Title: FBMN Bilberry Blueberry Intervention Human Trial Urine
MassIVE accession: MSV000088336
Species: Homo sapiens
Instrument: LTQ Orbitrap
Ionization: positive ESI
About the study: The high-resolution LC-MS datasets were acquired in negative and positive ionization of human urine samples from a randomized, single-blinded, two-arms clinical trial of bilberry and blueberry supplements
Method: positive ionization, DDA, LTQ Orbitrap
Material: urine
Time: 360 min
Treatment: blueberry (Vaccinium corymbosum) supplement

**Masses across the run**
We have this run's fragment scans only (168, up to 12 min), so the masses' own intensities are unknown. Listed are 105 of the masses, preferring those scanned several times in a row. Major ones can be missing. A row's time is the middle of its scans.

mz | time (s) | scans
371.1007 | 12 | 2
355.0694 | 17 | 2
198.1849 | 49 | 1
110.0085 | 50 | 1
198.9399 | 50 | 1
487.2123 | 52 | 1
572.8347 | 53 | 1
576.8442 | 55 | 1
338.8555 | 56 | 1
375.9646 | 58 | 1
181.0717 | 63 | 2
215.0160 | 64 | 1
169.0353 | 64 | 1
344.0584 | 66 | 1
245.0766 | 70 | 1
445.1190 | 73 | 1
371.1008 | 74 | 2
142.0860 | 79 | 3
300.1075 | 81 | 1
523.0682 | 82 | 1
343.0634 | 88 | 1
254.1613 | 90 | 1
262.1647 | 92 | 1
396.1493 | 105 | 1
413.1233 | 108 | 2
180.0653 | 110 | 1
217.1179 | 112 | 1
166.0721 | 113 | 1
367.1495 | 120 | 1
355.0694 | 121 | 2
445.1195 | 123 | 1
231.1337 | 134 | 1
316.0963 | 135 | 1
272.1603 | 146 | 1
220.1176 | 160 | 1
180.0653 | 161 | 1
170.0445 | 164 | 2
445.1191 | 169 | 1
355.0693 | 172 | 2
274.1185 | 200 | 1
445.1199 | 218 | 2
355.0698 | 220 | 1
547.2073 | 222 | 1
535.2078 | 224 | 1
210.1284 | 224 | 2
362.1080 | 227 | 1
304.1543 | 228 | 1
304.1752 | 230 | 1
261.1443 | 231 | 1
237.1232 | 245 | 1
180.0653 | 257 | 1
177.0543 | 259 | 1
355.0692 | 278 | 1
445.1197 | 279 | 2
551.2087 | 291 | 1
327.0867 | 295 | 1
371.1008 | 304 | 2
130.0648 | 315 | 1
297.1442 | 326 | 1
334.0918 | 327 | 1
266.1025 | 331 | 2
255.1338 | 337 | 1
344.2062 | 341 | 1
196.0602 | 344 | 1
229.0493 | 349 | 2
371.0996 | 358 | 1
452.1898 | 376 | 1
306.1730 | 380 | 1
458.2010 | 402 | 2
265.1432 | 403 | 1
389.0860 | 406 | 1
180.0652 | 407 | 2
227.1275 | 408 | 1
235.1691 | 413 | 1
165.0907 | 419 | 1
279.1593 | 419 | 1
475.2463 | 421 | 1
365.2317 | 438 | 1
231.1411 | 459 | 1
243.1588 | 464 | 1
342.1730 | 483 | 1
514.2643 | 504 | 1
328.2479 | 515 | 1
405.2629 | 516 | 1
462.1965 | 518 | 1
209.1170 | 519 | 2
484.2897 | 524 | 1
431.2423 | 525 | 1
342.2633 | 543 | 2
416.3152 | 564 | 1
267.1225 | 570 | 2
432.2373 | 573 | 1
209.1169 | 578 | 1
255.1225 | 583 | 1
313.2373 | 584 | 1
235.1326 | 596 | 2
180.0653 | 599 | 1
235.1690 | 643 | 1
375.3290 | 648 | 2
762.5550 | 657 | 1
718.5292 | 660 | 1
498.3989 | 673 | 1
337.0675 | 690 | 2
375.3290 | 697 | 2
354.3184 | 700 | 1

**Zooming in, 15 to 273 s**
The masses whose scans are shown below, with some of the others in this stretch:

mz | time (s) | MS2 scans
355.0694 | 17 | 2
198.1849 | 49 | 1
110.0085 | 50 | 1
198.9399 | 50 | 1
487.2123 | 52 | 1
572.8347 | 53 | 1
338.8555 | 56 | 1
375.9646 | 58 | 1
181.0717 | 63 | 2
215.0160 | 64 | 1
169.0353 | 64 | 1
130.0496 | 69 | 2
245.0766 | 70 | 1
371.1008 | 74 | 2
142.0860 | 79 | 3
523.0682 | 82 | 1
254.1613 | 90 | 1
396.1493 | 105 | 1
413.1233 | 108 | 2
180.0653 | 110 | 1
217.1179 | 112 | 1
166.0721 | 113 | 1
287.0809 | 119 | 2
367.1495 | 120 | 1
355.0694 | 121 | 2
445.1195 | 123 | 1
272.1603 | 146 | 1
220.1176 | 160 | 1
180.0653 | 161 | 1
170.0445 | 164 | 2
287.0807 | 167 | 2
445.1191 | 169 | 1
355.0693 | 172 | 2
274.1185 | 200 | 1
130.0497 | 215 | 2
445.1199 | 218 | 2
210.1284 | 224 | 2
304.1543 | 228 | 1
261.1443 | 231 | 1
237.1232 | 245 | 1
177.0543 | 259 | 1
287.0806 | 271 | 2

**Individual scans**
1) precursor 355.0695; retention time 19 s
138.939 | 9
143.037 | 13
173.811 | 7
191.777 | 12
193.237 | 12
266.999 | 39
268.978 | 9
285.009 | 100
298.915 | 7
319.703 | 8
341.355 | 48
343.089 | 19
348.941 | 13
Likely siloxane background ion. A better scan would help confirm this.

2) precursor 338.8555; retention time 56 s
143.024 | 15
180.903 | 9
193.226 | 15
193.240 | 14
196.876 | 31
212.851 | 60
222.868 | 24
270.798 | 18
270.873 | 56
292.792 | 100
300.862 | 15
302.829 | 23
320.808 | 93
Likely inorganic or metal-containing ion.

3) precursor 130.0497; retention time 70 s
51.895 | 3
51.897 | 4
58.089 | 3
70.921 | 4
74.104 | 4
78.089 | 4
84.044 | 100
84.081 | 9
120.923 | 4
Neutral losses: CH2O2 to 84.044. The ion is C5H8NO3+. A better scan would help confirm this.
Candidates for C5H7NO3 [M+H]+, with the chance of each: Pyroglutamic acid, O=C1CCC(C(=O)O)N1 (0.21) | 4-hydroxy-2,3-dihydro-1H-pyrrole-2-carboxylic acid, O=C(O)C1CC(O)=CN1 (0.05) | not listed (0.74)

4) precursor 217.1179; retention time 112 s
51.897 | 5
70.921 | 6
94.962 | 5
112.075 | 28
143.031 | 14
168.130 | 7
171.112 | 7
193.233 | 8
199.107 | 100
Fragment formulas: 199.107 C9H15N2O3+, 112.075 C6H10NO+. Likely formula C9H16N2O4 ([M+H]+, ion C9H17N2O4+). Likely class: Carboxylic acids and derivatives.
Candidates for C9H16N2O4 [M+H]+, with the chance of each: 2,5-Bis(acetylamino)pentanoic acid, CC(=O)NCCCC(NC(C)=O)C(=O)O (0.09) | 6-acetamido-2-formamidohexanoic acid, CC(=O)NCCCCC(NC=O)C(=O)O (0.05) | 2-acetamido-6-formamidohexanoic acid, CC(=O)NC(CCCCNC=O)C(=O)O (in silico) (0.03) | not listed (0.83)

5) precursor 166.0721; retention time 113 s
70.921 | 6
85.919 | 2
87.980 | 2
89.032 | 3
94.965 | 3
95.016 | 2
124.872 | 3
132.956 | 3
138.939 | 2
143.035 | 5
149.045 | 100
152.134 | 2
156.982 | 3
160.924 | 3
Likely formula C6H7N5O ([M+H]+, ion C6H8N5O+).
Candidates for C6H7N5O [M+H]+, with the chance of each: 9-Methylguanine, Cn1cnc2c(O)nc(N)nc21 (0.15) | 1-Methylguanine, Cn1c(N)nc2nc[nH]c2c1=O (0.04) | 6-amino-4,7-dihydro-1H-pyrimido[5,4-d]pyrimidin-8-one, Nc1nc2c(c(=O)[nH]1)NC=NC2 (0.03) | not listed (0.78)

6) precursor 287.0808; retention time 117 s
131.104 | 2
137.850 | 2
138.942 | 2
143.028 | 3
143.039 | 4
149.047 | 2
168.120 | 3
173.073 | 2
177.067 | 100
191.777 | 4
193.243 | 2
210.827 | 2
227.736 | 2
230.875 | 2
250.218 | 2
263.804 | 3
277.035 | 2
[M+H]+ of C9H20O6P2; best candidate, uncertain: CCC1(COP(C)(=O)OC)COP(C)(=O)OC1. A better scan would help confirm this.
Candidates for C9H20O6P2 [M+H]+, with the chance of each: CCC1(COP(C)(=O)OC)COP(C)(=O)OC1 (0.66) | not listed (0.34)

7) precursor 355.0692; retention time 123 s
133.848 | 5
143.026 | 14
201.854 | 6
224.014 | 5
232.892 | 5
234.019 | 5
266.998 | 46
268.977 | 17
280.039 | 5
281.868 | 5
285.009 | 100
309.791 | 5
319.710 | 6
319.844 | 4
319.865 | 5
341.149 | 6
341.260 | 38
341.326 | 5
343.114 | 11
Likely siloxane background ion. A better scan would help confirm this.

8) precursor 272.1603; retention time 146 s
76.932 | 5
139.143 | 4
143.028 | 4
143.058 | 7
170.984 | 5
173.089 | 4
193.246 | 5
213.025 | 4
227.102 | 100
Neutral losses: C2H7N to 227.102. Formula candidates: C12H22N3O4+, score 0.11.

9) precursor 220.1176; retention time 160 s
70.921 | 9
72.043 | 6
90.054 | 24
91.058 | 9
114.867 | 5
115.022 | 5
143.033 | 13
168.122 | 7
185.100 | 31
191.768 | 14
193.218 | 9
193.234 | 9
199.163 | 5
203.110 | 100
Ion formula probably C9H18NO5+. A better scan would help confirm this. Much of the strong signal is not assigned to this ion.

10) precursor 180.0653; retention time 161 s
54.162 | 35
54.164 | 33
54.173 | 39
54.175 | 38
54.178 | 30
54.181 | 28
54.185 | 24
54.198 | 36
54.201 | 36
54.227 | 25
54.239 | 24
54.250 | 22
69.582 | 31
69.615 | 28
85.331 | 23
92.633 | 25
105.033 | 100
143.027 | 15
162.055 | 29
Neutral losses: H2O to 162.055, C2H5NO2 to 105.033. Likely formula C9H9NO3 ([M+H]+, ion C9H10NO3+). Much of the strong signal is not assigned to this ion.

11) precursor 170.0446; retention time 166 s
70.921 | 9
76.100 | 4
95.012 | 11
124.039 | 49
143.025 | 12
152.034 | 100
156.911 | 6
Neutral losses: H2O to 152.034, CH2O2 to 124.039, C2H5NO2 to 95.012. Fragment formulas: 152.034 C7H6NO3+, 124.039 C6H6NO2+, 95.012 C5H3O2+. [M+H]+ of C7H7NO4, probably N-(2-furoyl)glycine, O=C(O)CNC(=O)c1ccco1. Likely class: Carboxylic acids and derivatives.
Candidates for C7H7NO4 [M+H]+, with the chance of each: N-(2-furoyl)glycine, O=C(O)CNC(=O)c1ccco1 (0.76) | not listed (0.24)

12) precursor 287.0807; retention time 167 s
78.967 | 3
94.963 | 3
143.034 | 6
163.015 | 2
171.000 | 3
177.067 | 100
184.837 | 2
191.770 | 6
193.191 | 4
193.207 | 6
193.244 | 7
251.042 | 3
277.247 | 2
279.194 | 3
Ion formula probably C9H21O6P2+. A better scan would help confirm this.
Candidates for C9H20O6P2 [M+H]+, with the chance of each: CCC1(COP(C)(=O)OC)COP(C)(=O)OC1 (0.24) | not listed (0.76)

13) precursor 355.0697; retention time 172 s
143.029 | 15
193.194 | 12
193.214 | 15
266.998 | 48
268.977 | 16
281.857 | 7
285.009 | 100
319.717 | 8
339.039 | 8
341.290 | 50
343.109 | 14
Likely siloxane background ion. A better scan would help confirm this.

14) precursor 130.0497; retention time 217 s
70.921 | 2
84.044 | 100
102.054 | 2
Neutral losses: CH2O2 to 84.044. Likely formula C5H7NO3 ([M+H]+, ion C5H8NO3+).
Candidates for C5H7NO3 [M+H]+, with the chance of each: Pyroglutamic acid, O=C1CCC(C(=O)O)N1 (0.14) | not listed (0.86)

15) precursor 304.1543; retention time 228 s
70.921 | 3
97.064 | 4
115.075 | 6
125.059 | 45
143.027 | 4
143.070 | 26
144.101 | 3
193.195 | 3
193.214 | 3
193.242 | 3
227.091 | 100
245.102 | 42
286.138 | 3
Peaks explained: 143.070 C7H11O3+, 125.059 C7H9O2+, 115.075 C6H11O2+, 97.064 C6H9O+. Ion formula probably C17H22NO4+. Much of the strong signal is not assigned to this ion.

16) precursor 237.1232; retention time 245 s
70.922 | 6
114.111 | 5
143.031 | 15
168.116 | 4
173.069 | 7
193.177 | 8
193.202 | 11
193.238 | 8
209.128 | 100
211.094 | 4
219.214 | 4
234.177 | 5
Neutral losses: CO to 209.128. Ion formula probably C12H17N2O3+.

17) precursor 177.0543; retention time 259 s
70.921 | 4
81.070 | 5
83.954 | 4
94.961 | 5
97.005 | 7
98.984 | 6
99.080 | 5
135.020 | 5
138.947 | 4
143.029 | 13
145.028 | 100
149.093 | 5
Likely formula C10H8O3 ([M+H]+, ion C10H9O3+).

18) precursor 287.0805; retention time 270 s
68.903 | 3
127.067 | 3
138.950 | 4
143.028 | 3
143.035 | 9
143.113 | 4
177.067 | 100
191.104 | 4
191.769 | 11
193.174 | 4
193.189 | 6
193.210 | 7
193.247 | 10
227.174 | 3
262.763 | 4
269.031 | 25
Ion formula probably C9H21O6P2+. A better scan would help confirm this.
Candidates for C9H20O6P2 [M+H]+, with the chance of each: CCC1(COP(C)(=O)OC)COP(C)(=O)OC1 (0.24) | not listed (0.76)

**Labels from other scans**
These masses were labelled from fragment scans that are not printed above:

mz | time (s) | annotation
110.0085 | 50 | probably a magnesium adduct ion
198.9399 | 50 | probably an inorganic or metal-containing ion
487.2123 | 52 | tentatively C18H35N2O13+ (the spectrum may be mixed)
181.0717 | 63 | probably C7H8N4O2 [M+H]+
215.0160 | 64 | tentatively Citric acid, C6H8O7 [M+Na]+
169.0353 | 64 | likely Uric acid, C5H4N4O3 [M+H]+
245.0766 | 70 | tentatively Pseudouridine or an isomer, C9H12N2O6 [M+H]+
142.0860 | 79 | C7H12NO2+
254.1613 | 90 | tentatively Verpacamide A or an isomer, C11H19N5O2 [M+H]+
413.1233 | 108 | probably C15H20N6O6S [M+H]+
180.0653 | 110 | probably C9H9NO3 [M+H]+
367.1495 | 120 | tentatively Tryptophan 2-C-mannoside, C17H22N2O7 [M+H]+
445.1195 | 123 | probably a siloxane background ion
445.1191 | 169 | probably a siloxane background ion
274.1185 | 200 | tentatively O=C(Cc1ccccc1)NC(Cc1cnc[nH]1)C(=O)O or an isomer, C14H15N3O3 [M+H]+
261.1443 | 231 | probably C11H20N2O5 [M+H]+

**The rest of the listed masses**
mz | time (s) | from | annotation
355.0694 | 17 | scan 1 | probably a siloxane background ion
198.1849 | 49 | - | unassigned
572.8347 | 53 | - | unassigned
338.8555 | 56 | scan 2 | probably an inorganic or metal-containing ion
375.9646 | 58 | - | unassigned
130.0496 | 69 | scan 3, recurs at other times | probably C5H8NO3+ (perhaps background, or a peak's tail)
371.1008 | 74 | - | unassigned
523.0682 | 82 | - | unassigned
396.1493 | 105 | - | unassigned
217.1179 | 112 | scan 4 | probably C9H16N2O4 [M+H]+
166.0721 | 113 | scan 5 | probably C6H7N5O [M+H]+
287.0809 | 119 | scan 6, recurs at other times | tentatively CCC1(COP(C)(=O)OC)COP(C)(=O)OC1, C9H20O6P2 [M+H]+, usually a lab contaminant (perhaps background, or a peak's tail)
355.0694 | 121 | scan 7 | probably a siloxane background ion
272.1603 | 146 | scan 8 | unassigned
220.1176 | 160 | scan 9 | tentatively C9H18NO5+ (the spectrum may be mixed)
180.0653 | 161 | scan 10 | probably C9H9NO3 [M+H]+ (the spectrum may be mixed)
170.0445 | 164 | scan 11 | likely N-(2-furoyl)glycine, C7H7NO4 [M+H]+
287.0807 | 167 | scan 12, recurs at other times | tentatively C9H21O6P2+ (perhaps background, or a peak's tail)
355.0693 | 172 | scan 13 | probably a siloxane background ion
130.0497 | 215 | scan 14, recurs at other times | probably C5H7NO3 [M+H]+ (perhaps background, or a peak's tail)
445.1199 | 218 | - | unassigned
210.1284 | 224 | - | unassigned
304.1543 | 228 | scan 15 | tentatively C17H22NO4+ (the spectrum may be mixed)
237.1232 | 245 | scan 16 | tentatively C12H17N2O3+
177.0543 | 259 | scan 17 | probably C10H8O3 [M+H]+
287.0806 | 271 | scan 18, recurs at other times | tentatively C9H21O6P2+ (perhaps background, or a peak's tail)